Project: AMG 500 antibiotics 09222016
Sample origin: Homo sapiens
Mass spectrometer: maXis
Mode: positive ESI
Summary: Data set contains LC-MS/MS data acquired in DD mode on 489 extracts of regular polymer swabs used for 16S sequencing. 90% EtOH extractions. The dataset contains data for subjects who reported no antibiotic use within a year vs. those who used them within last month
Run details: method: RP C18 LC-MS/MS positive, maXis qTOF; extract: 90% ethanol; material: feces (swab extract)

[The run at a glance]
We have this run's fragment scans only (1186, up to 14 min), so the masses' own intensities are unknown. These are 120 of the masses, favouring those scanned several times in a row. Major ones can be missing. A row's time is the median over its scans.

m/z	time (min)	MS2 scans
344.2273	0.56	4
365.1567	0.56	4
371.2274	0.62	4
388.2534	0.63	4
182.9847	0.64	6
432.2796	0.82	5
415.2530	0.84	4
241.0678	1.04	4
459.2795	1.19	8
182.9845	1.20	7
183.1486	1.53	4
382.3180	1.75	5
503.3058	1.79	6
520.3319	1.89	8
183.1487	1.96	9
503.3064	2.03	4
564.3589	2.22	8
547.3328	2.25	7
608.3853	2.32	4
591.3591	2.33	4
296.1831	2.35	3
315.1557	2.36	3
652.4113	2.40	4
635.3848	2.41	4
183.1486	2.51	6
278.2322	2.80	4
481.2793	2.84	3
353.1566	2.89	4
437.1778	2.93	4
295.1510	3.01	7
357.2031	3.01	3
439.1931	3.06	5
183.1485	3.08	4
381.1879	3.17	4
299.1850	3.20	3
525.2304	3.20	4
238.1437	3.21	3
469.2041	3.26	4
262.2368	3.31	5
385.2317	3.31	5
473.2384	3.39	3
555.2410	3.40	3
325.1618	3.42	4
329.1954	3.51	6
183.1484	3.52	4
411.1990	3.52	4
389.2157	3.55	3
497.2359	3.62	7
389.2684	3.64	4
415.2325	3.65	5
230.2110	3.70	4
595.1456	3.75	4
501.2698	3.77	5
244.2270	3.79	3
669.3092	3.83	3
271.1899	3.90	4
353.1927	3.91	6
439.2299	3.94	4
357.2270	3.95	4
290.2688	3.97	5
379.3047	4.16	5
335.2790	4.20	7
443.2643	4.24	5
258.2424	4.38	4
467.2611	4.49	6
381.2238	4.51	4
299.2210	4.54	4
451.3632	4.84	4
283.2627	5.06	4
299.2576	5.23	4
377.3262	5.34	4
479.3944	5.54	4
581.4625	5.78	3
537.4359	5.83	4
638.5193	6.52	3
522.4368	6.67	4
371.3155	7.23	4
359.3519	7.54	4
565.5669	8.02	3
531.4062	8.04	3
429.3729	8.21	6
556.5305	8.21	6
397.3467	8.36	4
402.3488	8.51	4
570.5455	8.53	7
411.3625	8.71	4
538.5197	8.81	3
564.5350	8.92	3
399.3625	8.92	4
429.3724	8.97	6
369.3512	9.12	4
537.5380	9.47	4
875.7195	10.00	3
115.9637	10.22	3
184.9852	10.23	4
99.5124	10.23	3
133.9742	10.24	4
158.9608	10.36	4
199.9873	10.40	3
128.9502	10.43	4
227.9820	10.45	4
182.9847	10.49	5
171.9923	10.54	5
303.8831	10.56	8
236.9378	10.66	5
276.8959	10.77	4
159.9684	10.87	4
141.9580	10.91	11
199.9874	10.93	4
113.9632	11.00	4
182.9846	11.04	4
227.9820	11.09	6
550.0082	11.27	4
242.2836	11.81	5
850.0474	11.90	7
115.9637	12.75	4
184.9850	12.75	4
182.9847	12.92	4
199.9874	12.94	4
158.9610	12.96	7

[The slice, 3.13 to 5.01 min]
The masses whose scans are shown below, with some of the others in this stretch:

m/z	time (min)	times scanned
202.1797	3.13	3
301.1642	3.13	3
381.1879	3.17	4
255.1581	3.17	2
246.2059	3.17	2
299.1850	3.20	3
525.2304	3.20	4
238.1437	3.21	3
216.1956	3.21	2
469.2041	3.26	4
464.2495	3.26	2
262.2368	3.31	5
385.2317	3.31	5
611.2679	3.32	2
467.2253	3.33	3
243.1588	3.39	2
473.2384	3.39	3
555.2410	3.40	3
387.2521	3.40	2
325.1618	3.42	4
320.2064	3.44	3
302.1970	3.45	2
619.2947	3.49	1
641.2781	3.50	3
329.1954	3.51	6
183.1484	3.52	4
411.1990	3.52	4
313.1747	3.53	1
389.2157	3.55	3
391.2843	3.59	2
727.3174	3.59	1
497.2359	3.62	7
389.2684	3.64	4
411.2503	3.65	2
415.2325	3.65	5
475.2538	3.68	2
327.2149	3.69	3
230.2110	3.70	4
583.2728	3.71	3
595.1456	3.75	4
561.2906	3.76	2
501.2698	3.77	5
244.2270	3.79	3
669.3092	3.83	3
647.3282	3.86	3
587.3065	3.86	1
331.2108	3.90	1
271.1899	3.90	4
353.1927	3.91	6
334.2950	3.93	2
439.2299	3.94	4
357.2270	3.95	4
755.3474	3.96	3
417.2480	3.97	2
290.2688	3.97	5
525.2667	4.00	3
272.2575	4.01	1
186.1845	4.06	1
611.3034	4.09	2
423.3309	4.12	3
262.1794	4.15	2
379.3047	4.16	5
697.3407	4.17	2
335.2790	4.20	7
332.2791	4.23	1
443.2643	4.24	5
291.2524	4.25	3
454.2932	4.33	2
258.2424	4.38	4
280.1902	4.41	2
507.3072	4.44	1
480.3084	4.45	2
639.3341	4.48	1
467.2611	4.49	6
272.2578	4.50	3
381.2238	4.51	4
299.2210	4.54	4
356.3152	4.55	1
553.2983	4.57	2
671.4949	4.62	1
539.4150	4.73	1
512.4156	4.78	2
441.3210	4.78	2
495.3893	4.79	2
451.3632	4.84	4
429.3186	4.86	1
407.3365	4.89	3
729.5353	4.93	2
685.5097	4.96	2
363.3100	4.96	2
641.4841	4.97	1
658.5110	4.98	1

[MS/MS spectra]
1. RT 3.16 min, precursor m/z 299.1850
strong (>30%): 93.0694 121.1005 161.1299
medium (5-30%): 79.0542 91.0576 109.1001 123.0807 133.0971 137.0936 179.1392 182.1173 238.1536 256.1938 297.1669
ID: Best ion formula, uncertain: C16H27O5+. (p = 0.82).
Candidates for C16H26O5 [M+H]+, with the chance of each: COC1OC(OC(C)=O)C23OCCC2C(C)CCC3C1C: 0.21; CC1(C)OC2CCC3(C)OC(=O)OCC3C2(C)CCC1O: 0.10; CC(=O)OCCCC12OC1(C)CC(OC(C)=O)CC2(C)C: 0.04; none of these: 0.65
Peak formulas, by exact mass: m/z 123.0807 C8H11O+ (C8H16O4 lost); m/z 121.1005 C9H13+ (C7H14O5 lost); m/z 109.1001 C8H13+ (C8H14O5 lost); m/z 93.0694 C7H9+; m/z 79.0542 C6H7+

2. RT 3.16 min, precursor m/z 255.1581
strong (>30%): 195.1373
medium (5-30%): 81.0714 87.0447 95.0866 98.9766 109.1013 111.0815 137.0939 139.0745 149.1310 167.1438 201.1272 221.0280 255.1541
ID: Best ion formula, uncertain: C14H23O4+. This scan alone may not settle the call. (p = 0.80).
Peak formulas, by exact mass: m/z 201.1272 C14H17O+ (3 H2O lost); m/z 195.1373 C12H19O2+ (C2H4O2 lost); m/z 167.1438 C11H19O+ (C3H4O3 lost); m/z 139.0745 C8H11O2+ (C6H12O2 lost); m/z 109.1013 C8H13+ (C6H10O4 lost); m/z 87.0447 C4H7O2+ (C10H16O2 lost)

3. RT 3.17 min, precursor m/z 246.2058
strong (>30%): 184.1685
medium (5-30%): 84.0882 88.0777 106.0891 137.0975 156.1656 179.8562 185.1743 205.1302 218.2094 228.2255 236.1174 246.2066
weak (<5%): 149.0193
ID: Ion C13H28NO3+, likely [M+H]+ of C13H27NO3; structure open. This scan alone may not settle the call. (p = 0.78).
Peak formulas, by exact mass: m/z 246.2066 C13H28NO3+ (precursor); m/z 184.1685 C11H22NO+ (C2H6O2 lost)

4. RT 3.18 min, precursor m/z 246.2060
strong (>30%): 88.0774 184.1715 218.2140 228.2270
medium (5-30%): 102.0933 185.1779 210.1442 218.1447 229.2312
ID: Best ion formula, uncertain: C13H28NO3+.

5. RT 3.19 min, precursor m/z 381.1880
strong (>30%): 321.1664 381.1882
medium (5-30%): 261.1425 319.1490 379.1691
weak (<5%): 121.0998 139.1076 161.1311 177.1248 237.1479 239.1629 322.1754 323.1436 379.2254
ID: Best ion formula, uncertain: C18H30NaO7+. This scan alone may not settle the call. (p = 0.78).
Peak formulas, by exact mass: m/z 381.1882 C18H30NaO7+ (precursor); m/z 321.1664 C16H26NaO5+ (C2H4O2 lost); m/z 237.1479 C14H21O3+ (C4H9NaO4 lost); m/z 177.1248 C10H18NaO+

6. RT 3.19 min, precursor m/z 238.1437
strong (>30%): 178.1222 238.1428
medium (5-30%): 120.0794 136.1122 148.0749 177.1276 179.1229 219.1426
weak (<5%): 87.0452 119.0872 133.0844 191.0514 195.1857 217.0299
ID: Ion C13H20NO3+, likely [M+H]+ of C13H19NO3; structure open. This scan alone may not settle the call. (p = 0.79).
Peak formulas, by exact mass: m/z 238.1428 C13H20NO3+ (precursor); m/z 178.1222 C11H16NO+ (C2H4O2 lost); m/z 177.1276 C12H17O+ (CH3NO2 lost); m/z 148.0749 C9H10NO+ (C4H10O2 lost); m/z 136.1122 C9H14N+ (C4H6O3 lost)

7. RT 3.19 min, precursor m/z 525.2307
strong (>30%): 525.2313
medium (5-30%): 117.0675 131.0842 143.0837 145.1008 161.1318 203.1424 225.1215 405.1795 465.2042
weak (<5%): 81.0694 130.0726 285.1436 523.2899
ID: Best ion formula, uncertain: C24H38NaO11+.

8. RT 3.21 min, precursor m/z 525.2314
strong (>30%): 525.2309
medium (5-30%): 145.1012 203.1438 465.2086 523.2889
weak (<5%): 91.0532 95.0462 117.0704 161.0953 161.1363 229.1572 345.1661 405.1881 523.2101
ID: Best ion formula, uncertain: C24H38NaO11+. (p = 0.83).
Peak formulas, by exact mass: m/z 525.2309 C24H38NaO11+ (precursor); m/z 465.2086 C22H34NaO9+ (C2H4O2 lost); m/z 345.1661 C18H26NaO5+ (C6H12O6 lost); m/z 203.1438 C14H19O+; m/z 161.0953 C11H13O+; m/z 145.1012 C11H13+; m/z 117.0704 C9H9+; m/z 95.0462 C4H8NaO+; m/z 91.0532 C7H7+

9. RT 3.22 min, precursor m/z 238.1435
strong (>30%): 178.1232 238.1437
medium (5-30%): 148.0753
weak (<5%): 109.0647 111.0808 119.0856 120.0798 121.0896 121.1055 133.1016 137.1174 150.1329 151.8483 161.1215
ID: Ion C13H20NO3+, likely [M+H]+ of C13H19NO3; structure open. (p = 0.80).
Peak formulas, by exact mass: m/z 238.1437 C13H20NO3+ (precursor); m/z 178.1232 C11H16NO+ (C2H4O2 lost); m/z 148.0753 C9H10NO+ (C4H10O2 lost); m/z 120.0798 C8H10N+ (C5H10O3 lost); m/z 119.0856 C9H11+ (C4H9NO3 lost); m/z 109.0647 C7H9O+ (C6H11NO2 lost)

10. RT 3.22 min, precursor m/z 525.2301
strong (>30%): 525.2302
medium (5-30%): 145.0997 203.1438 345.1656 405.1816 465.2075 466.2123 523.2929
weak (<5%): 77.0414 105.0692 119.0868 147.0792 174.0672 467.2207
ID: Best ion formula, uncertain: C24H38NaO11+. This scan alone may not settle the call.

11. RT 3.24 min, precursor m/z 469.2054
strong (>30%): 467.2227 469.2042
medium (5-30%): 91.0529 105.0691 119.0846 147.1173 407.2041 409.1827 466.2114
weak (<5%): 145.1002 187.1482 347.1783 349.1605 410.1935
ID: Ion C21H34NaO10+, likely [M+Na]+ of C21H34O10; structure open. This scan alone may not settle the call. (p = 0.84).
Peak formulas, by exact mass: m/z 469.2042 C21H34NaO10+ (precursor); m/z 409.1827 C19H30NaO8+ (C2H4O2 lost); m/z 407.2041 C20H32NaO7+ (CH2O3 lost); m/z 349.1605 C17H26NaO6+ (C4H8O4 lost); m/z 187.1482 C14H19+; m/z 147.1173 C11H15+; m/z 145.1002 C11H13+; m/z 119.0846 C9H11+; m/z 105.0691 C8H9+

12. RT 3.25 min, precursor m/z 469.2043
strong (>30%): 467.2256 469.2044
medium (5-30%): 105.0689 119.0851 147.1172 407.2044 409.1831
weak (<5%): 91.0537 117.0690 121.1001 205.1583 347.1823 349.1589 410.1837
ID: Ion C21H34NaO10+, likely [M+Na]+ of C21H34O10; structure open. This ion alone may not settle the call. (p = 0.86).
Peak formulas, by exact mass: m/z 469.2044 C21H34NaO10+ (precursor); m/z 409.1831 C19H30NaO8+ (C2H4O2 lost); m/z 407.2044 C20H32NaO7+ (CH2O3 lost); m/z 347.1823 C18H28NaO5+ (C3H6O5 lost); m/z 205.1583 C14H21O+; m/z 147.1172 C11H15+; m/z 121.1001 C9H13+; m/z 119.0851 C9H11+; m/z 117.0690 C9H9+; m/z 105.0689 C8H9+; m/z 91.0537 C7H7+

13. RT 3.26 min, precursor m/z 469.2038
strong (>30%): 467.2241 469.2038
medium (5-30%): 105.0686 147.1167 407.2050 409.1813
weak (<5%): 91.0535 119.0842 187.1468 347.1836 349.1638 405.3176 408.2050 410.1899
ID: The ion is C21H34NaO10+. This ion alone may not settle the call.

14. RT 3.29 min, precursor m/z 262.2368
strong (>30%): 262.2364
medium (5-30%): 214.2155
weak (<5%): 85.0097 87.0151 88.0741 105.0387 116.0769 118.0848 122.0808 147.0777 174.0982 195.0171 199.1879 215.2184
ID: Best ion formula, uncertain: C14H32NO3+. This scan alone may not settle the call. (p = 0.83).
Peak formulas, by exact mass: m/z 262.2364 C14H32NO3+ (precursor); m/z 214.2155 C13H28NO+ (CH4O2 lost); m/z 122.0808 C4H12NO3+ (C10H20 lost)

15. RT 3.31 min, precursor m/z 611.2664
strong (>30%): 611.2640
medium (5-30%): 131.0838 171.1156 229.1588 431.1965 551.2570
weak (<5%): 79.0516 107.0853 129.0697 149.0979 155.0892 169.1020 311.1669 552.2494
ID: Best ion formula, uncertain: C28H44NaO13+. This scan alone may not settle the call. (p = 0.78).
Peak formulas, by exact mass: m/z 611.2640 C28H44NaO13+ (precursor); m/z 229.1588 C16H21O+; m/z 171.1156 C13H15+; m/z 169.1020 C13H13+; m/z 129.0697 C10H9+; m/z 107.0853 C8H11+

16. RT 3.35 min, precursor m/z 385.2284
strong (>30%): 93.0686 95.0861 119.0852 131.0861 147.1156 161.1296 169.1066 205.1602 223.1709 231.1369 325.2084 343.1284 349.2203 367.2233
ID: Mass differences fit C2H4O2 to 325.2084. Low-mass fragments fit 131.0861 C10H11+, 119.0852 C9H11+, 95.0861 C7H11+. Formula: undetermined. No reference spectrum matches.

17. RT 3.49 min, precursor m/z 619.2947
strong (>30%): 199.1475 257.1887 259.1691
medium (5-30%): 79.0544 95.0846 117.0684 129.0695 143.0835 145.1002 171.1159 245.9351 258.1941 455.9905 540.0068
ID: Low-mass fragments fit 129.0695 C10H9+, 79.0544 C6H7+. Formula: undetermined. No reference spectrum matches.

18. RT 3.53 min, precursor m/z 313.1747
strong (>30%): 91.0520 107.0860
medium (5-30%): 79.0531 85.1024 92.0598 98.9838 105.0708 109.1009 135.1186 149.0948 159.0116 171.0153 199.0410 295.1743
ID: Best ion formula, uncertain: C19H25N2S+. This scan alone may not settle the call. Some main peaks are unassigned, so the spectrum may be mixed.

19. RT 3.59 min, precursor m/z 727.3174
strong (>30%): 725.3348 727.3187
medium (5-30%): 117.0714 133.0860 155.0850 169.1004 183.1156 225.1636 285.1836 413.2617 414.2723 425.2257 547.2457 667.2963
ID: Mass differences fit C2H4O2 to 667.2963. Low-mass fragments fit 169.1004 C13H13+, 155.0850 C12H11+. Formula: undetermined. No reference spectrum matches.

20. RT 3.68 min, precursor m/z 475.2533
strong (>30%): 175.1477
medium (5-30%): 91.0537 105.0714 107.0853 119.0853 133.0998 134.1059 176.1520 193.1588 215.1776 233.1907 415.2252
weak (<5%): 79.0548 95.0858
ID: Best ion formula, uncertain: C23H39O10+. This ion alone may not settle the call. (p = 0.60).
Peak formulas, by exact mass: m/z 233.1907 C16H25O+; m/z 193.1588 C13H21O+; m/z 175.1477 C13H19+; m/z 119.0853 C9H11+; m/z 107.0853 C8H11+; m/z 95.0858 C7H11+; m/z 91.0537 C7H7+; m/z 79.0548 C6H7+

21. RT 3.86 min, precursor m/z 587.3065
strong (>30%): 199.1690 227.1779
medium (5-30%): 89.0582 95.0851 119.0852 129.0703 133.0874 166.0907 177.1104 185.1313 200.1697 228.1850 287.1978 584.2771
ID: Best ion formula, uncertain: C29H47O12+. This scan alone may not settle the call. (p = 0.75).
Peak formulas, by exact mass: m/z 227.1779 C17H23+; m/z 199.1690 C12H23O2+; m/z 185.1313 C14H17+; m/z 129.0703 C10H9+; m/z 119.0852 C9H11+; m/z 95.0851 C7H11+

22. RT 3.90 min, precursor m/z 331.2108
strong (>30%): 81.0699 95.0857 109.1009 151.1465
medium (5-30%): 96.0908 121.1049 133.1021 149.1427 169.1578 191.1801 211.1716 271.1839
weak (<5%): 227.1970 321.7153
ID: Best ion formula, uncertain: C17H31O6+. (p = 0.68).
Peak formulas, by exact mass: m/z 191.1801 C14H23+ (C3H8O6 lost); m/z 169.1578 C11H21O+ (C6H10O5 lost); m/z 133.1021 C10H13+; m/z 109.1009 C8H13+; m/z 95.0857 C7H11+; m/z 81.0699 C6H9+

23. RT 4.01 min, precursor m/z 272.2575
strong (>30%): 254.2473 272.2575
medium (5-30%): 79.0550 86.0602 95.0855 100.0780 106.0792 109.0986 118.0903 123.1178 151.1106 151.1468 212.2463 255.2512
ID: Best ion formula, uncertain: C16H34NO2+. This scan alone may not settle the call. (p = 0.82).
Peak formulas, by exact mass: m/z 272.2575 C16H34NO2+ (precursor); m/z 254.2473 C16H32NO+ (H2O lost); m/z 95.0855 C7H11+; m/z 86.0602 C4H8NO+ (C12H26O lost); m/z 79.0550 C6H7+

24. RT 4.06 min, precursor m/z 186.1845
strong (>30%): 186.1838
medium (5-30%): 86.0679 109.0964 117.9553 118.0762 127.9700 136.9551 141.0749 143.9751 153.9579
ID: Best ion formula, uncertain: C11H24NO+. This scan alone may not settle the call.

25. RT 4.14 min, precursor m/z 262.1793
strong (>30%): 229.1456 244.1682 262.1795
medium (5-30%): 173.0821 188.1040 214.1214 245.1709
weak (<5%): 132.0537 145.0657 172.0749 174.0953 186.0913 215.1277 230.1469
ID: The ion is C16H24NO2+. This scan alone may not settle the call. (p = 0.94).
Peak formulas, by exact mass: m/z 262.1795 C16H24NO2+ (precursor); m/z 244.1682 C16H22NO+ (H2O lost); m/z 229.1456 C15H19NO+•; m/z 214.1214 C14H16NO+

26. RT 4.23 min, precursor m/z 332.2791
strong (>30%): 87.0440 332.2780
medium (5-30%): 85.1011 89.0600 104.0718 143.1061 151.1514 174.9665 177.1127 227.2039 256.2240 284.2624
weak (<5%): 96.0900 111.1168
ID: Best ion formula, uncertain: C18H38NO4+. (p = 0.59).
Peak formulas, by exact mass: m/z 332.2780 C18H38NO4+ (precursor); m/z 143.1061 C8H15O2+ (C10H23NO2 lost); m/z 111.1168 C8H15+; m/z 87.0440 C4H7O2+; m/z 85.1011 C6H13+

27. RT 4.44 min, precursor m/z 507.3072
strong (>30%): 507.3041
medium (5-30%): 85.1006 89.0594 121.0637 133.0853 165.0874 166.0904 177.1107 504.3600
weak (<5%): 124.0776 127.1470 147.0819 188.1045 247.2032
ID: Low-mass fragments fit 127.1470 C9H19+, 89.0594 C4H9O2+, 85.1006 C6H13+. Formula: undetermined. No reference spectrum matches.

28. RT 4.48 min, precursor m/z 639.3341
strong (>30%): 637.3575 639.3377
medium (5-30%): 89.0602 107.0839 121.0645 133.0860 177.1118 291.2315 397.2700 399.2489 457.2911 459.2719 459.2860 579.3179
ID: Mass differences fit C6H12O6 to 459.2719. Low-mass fragments fit 89.0602 C4H9O2+. Formula: undetermined. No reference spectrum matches.

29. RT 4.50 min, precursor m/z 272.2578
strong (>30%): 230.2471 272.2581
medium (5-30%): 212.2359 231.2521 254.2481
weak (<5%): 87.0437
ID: Tentatively N-dodecyl-N-(2-hydroxyethyl)acetamide, CCCCCCCCCCCCN(CCO)C(C)=O or a related isomer (C16H33NO2, [M+H]+). (p = 0.68). Class: Carboxylic acids and derivatives.
Peak formulas, by exact mass: m/z 272.2581 C16H34NO2+ (precursor); m/z 254.2481 C16H32NO+ (H2O lost); m/z 230.2471 C14H32NO+ (C2H2O lost); m/z 212.2359 C14H30N+ (C2H4O2 lost)

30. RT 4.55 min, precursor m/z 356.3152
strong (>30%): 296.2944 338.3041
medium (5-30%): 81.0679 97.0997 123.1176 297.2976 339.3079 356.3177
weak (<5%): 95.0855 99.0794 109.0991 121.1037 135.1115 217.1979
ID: Ion C21H42NO3+, likely [M+H]+ of C21H41NO3; structure open. (p = 0.80).
Peak formulas, by exact mass: m/z 356.3177 C21H42NO3+ (precursor); m/z 338.3041 C21H40NO2+ (H2O lost); m/z 296.2944 C19H38NO+ (C2H4O2 lost); m/z 123.1176 C9H15+; m/z 99.0794 C6H11O+; m/z 95.0855 C7H11+

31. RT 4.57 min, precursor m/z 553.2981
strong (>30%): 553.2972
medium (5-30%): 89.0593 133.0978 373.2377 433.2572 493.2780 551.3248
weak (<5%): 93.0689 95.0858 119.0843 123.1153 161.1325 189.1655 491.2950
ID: Mass differences fit C2H4O2 to 493.2780. Low-mass fragments fit 161.1325 C12H17+, 95.0858 C7H11+, 89.0593 C4H9O2+. Formula: undetermined. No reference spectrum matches.

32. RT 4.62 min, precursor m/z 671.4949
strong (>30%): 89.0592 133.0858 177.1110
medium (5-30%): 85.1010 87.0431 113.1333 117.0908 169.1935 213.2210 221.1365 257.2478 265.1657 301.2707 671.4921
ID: Ion C34H71O12+, likely [M+H]+ of C34H70O12; structure open. (p = 0.77). Class: Organooxygen compounds.
Candidates for C34H70O12 [M+H]+, with the chance of each: CCCCCCCCCCCCOCCOCCOCCOCCOCCOCCOCCOCCOCCOCCOCCO: 0.40; none of these: 0.60
Peak formulas, by exact mass: m/z 671.4921 C34H71O12+ (precursor); m/z 265.1657 C12H25O6+; m/z 257.2478 C16H33O2+; m/z 213.2210 C14H29O+; m/z 177.1110 C8H17O4+; m/z 133.0858 C6H13O3+; m/z 117.0908 C6H13O2+; m/z 113.1333 C8H17+; m/z 89.0592 C4H9O2+; m/z 87.0431 C4H7O2+; m/z 85.1010 C6H13+

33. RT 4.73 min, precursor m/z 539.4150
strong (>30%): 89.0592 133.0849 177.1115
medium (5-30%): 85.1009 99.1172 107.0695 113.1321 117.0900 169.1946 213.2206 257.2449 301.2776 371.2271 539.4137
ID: Ion C28H59O9+, likely [M+H]+ of C28H58O9; structure open. (p = 0.90). Class: Organooxygen compounds.
Candidates for C28H58O9 [M+H]+, with the chance of each: Octaethylene glycol monododecyl ether, CCCCCCCCCCCCOCCOCCOCCOCCOCCOCCOCCOCCO: 0.47; CC(C)CC(C)CC(CC(C)C)OCCOCCOCCOCCOCCOCCOCCOCCO: 0.05; none of these: 0.48
Peak formulas, by exact mass: m/z 539.4137 C28H59O9+ (precursor); m/z 371.2271 C16H35O9+ (C12H24 lost); m/z 213.2206 C14H29O+; m/z 177.1115 C8H17O4+; m/z 169.1946 C12H25+; m/z 133.0849 C6H13O3+; m/z 117.0900 C6H13O2+; m/z 113.1321 C8H17+; m/z 107.0695 C4H11O3+; m/z 99.1172 C7H15+; m/z 89.0592 C4H9O2+; m/z 85.1009 C6H13+

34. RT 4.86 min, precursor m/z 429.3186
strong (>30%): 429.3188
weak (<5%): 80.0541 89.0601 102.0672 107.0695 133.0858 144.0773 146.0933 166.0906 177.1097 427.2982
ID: Ion C22H46NaO6+, likely [M+Na]+ of C22H46O6; structure open. This ion alone may not settle the call. (p = 0.71).
Peak formulas, by exact mass: m/z 429.3188 C22H46NaO6+ (precursor); m/z 107.0695 C4H11O3+

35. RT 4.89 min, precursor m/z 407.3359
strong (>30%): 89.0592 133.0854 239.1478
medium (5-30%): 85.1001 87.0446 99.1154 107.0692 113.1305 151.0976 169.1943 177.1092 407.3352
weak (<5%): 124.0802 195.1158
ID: Comes out with scan 34, and together they fit one molecule, C22H46O6, as [M+Na]+ there and [M+H]+ here. Formula C22H46O6, ion [M+H]+. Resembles Laureth-5 (CCCCCCCCCCCCOCCOCCOCCOCCOCCO) but not peak for peak; possibly an isomer. The spectrum does not place double bonds or branches. Compound class: Organic oxygen compounds > Organooxygen compounds.
Peak formulas, by exact mass: m/z 407.3352 C22H47O6+ (precursor); m/z 239.1478 C10H23O6+ (C12H24 lost); m/z 169.1943 C12H25+; m/z 85.1001 C6H13+

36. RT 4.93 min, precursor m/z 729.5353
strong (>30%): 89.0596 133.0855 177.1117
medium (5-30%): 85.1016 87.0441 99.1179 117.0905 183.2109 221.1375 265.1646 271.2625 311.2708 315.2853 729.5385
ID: Ion C37H77O13+, likely [M+H]+ of C37H76O13; structure open. (p = 0.89). Class: Organooxygen compounds.
Candidates for C37H76O13 [M+H]+, with the chance of each: CCCCCCCCCCCCCOCCOCCOCCOCCOCCOCCOCCOCCOCCOCCOCCOCCO: 0.36; CC(C)CCCCCCCCCCOCCOCCOCCOCCOCCOCCOCCOCCOCCOCCOCCOCCO: 0.06; CCCCCCC(CCCCC)COCCOCCOCCOCCOCCOCCOCCOCCOCCOCCOCCOCCO: 0.05; CCCCCCCC(CCCCC)OCCOCCOCCOCCOCCOCCOCCOCCOCCOCCOCCOCCO: 0.04; none of these: 0.49
Peak formulas, by exact mass: m/z 729.5385 C37H77O13+ (precursor); m/z 271.2625 C17H35O2+; m/z 265.1646 C12H25O6+; m/z 221.1375 C10H21O5+; m/z 183.2109 C13H27+; m/z 177.1117 C8H17O4+; m/z 133.0855 C6H13O3+; m/z 117.0905 C6H13O2+; m/z 89.0596 C4H9O2+; m/z 87.0441 C4H7O2+; m/z 85.1016 C6H13+

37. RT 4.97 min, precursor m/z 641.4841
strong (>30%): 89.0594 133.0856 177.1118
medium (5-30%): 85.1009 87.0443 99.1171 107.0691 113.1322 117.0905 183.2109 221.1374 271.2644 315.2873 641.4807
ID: Tentatively C13-Alcohol-10-ethoxylate, CCCCCCCCCCCCCOCCOCCOCCOCCOCCOCCOCCOCCOCCOCCO or a related isomer (C33H68O11, [M+H]+). (p = 0.51). Class: Organooxygen compounds.
Candidates for C33H68O11 [M+H]+, with the chance of each: C13-Alcohol-10-ethoxylate, CCCCCCCCCCCCCOCCOCCOCCOCCOCCOCCOCCOCCOCCOCCO: 0.34; CC(C)CCCCCCCCCCOCCOCCOCCOCCOCCOCCOCCOCCOCCOCCO: 0.03; none of these: 0.63
Peak formulas, by exact mass: m/z 641.4807 C33H69O11+ (precursor); m/z 315.2873 C19H39O3+; m/z 271.2644 C17H35O2+; m/z 221.1374 C10H21O5+; m/z 183.2109 C13H27+; m/z 177.1118 C8H17O4+; m/z 133.0856 C6H13O3+; m/z 117.0905 C6H13O2+; m/z 113.1322 C8H17+; m/z 107.0691 C4H11O3+; m/z 99.1171 C7H15+; m/z 89.0594 C4H9O2+; m/z 87.0443 C4H7O2+; m/z 85.1009 C6H13+

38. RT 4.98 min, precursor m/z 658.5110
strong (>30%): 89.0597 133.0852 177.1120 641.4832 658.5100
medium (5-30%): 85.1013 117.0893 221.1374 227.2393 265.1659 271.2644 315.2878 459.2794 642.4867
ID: Comes out with scan 37, and together they fit one molecule, C33H68O11, as [M+H]+ there and [M+NH4]+ here. Tentatively C13-Alcohol-10-ethoxylate, CCCCCCCCCCCCCOCCOCCOCCOCCOCCOCCOCCOCCOCCOCCO or a related isomer (C33H68O11, [M+NH4]+). (p = 0.52).
Candidates for C33H68O11 [M+NH4]+, with the chance of each: C13-Alcohol-10-ethoxylate, CCCCCCCCCCCCCOCCOCCOCCOCCOCCOCCOCCOCCOCCOCCO: 0.40; CC(C)CCCCCCCCCCOCCOCCOCCOCCOCCOCCOCCOCCOCCOCCO: 0.07; none of these: 0.53
Peak formulas, by exact mass: m/z 658.5100 C33H72NO11+ (precursor); m/z 641.4832 C33H69O11+ (NH3 lost); m/z 459.2794 C20H43O11+ (C13H29N lost); m/z 315.2878 C19H39O3+; m/z 271.2644 C17H35O2+; m/z 265.1659 C12H25O6+; m/z 221.1374 C10H21O5+; m/z 177.1120 C8H17O4+; m/z 133.0852 C6H13O3+; m/z 89.0597 C4H9O2+; m/z 85.1013 C6H13+

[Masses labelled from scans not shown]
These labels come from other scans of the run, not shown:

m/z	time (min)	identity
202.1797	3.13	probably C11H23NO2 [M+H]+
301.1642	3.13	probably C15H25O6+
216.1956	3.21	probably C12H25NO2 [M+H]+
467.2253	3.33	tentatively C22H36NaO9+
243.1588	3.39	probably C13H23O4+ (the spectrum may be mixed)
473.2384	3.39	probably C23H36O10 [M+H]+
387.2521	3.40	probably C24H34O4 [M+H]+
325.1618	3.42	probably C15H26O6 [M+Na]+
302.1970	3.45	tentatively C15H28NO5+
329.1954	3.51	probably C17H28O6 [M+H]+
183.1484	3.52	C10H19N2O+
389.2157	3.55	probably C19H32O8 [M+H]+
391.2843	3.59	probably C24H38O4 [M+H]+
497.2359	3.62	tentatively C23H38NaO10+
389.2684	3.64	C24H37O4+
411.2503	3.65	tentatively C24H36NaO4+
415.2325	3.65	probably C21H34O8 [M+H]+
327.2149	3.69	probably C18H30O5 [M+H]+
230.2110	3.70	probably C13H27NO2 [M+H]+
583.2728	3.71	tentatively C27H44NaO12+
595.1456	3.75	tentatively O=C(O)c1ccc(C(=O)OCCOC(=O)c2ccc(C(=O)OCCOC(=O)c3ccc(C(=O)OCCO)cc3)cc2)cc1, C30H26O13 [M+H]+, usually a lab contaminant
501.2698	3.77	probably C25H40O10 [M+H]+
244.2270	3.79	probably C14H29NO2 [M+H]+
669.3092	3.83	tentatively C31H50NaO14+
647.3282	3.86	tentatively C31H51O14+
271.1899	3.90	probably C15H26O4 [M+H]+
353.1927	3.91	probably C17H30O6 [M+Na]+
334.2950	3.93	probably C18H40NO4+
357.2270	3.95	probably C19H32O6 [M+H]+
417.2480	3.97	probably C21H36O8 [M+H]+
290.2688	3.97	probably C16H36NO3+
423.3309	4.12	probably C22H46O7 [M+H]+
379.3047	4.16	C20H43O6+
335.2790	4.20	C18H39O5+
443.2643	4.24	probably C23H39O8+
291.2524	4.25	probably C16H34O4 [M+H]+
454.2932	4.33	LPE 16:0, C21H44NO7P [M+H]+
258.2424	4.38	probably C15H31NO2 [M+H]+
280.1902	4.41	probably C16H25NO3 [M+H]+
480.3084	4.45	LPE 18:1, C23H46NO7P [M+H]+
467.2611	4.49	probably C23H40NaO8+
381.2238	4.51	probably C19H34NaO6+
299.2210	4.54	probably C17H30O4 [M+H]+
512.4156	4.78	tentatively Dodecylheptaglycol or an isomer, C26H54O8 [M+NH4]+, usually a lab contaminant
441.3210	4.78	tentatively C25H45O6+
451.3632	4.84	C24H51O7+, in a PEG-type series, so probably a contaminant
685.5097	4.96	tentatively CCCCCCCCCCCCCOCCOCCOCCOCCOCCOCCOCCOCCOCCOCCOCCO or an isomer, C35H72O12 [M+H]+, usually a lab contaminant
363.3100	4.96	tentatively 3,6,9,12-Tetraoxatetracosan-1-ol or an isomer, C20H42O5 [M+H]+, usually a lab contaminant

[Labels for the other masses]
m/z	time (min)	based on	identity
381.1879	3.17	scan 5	tentatively C18H30NaO7+
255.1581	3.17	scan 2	tentatively C14H23O4+
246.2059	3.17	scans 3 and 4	probably C13H27NO3 [M+H]+
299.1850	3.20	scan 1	tentatively C16H27O5+
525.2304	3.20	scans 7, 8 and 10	tentatively C24H38NaO11+
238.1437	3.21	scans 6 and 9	probably C13H19NO3 [M+H]+
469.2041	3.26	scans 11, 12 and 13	probably C21H34O10 [M+Na]+
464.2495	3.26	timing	probably [M+NH4]+ of the molecule that gives 469.2041 (C21H34O10)
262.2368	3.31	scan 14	tentatively C14H32NO3+
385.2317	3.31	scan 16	not assigned
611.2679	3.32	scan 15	tentatively C28H44NaO13+
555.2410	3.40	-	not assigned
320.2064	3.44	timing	probably [M+NH4]+ of the molecule that gives 325.1618 (C15H26O6)
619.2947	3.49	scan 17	not assigned
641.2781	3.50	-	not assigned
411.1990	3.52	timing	probably [M+Na]+ of the molecule that gives 389.2157 (C19H32O8)
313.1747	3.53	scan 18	tentatively C19H25N2S+ (the spectrum may be mixed)
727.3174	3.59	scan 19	not assigned
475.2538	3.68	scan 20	tentatively C23H39O10+
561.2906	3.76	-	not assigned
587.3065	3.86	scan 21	tentatively C29H47O12+
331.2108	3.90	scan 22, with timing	probably [M+H]+ of the molecule that gives 353.1927 (C17H30O6)
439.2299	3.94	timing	probably [M+Na]+ of the molecule that gives 417.2480 (C21H36O8)
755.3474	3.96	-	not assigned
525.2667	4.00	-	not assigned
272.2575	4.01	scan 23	tentatively C16H34NO2+
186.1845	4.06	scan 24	tentatively C11H24NO+
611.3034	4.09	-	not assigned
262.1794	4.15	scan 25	probably C16H24NO2+
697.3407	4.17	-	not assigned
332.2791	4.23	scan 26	tentatively C18H38NO4+
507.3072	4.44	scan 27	not assigned
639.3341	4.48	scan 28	not assigned
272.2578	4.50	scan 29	tentatively N-dodecyl-N-(2-hydroxyethyl)acetamide or an isomer, C16H33NO2 [M+H]+, usually a lab contaminant
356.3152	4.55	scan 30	probably C21H41NO3 [M+H]+
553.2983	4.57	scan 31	not assigned
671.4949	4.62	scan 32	probably C34H70O12 [M+H]+
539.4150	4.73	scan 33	probably C28H58O9 [M+H]+, in a PEG-type series, so probably a contaminant
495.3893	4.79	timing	probably [M+H]+ of the molecule that gives 512.4156 (tentatively Dodecylheptaglycol or an isomer), usually a lab contaminant
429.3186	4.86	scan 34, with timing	probably [M+Na]+ of the molecule that gives 407.3365 (tentatively Laureth-5 or an isomer), usually a lab contaminant
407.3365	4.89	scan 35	tentatively Laureth-5 or an isomer, C22H46O6 [M+H]+, usually a lab contaminant
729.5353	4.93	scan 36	probably C37H76O13 [M+H]+, in a PEG-type series, so probably a contaminant
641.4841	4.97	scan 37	tentatively C13-Alcohol-10-ethoxylate or an isomer, C33H68O11 [M+H]+, usually a lab contaminant
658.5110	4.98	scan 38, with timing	probably [M+NH4]+ of the molecule that gives 641.4841 (tentatively C13-Alcohol-10-ethoxylate or an isomer), usually a lab contaminant

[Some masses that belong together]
- At 3.26 min, 2 masses probably come from one molecule, C21H34O10: 469.2041 [M+Na]+ and 464.2495 [M+NH4]+.
- At 3.42 min, 2 masses probably come from one molecule, C15H26O6: 325.1618 [M+Na]+ and 320.2064 [M+NH4]+.
- At 3.55 min, 2 masses probably come from one molecule, C19H32O8: 389.2157 [M+H]+ and 411.1990 [M+Na]+.
- At 3.91 min, 2 masses probably come from one molecule, C17H30O6: 353.1927 [M+Na]+ and 331.2108 [M+H]+.
- At 3.97 min, 2 masses probably come from one molecule, C21H36O8: 417.2480 [M+H]+ and 439.2299 [M+Na]+.
- At 4.78 min, 2 masses probably come from one molecule, tentatively Dodecylheptaglycol or an isomer (C26H54O8), usually a lab contaminant: 512.4156 [M+NH4]+ and 495.3893 [M+H]+.
- At 4.89 min, 2 masses probably come from one molecule, tentatively Laureth-5 or an isomer (C22H46O6), usually a lab contaminant: 407.3365 [M+H]+ and 429.3186 [M+Na]+.
- At 4.97 min, 2 masses probably come from one molecule, tentatively C13-Alcohol-10-ethoxylate or an isomer (C33H68O11), usually a lab contaminant: 641.4841 [M+H]+ and 658.5110 [M+NH4]+.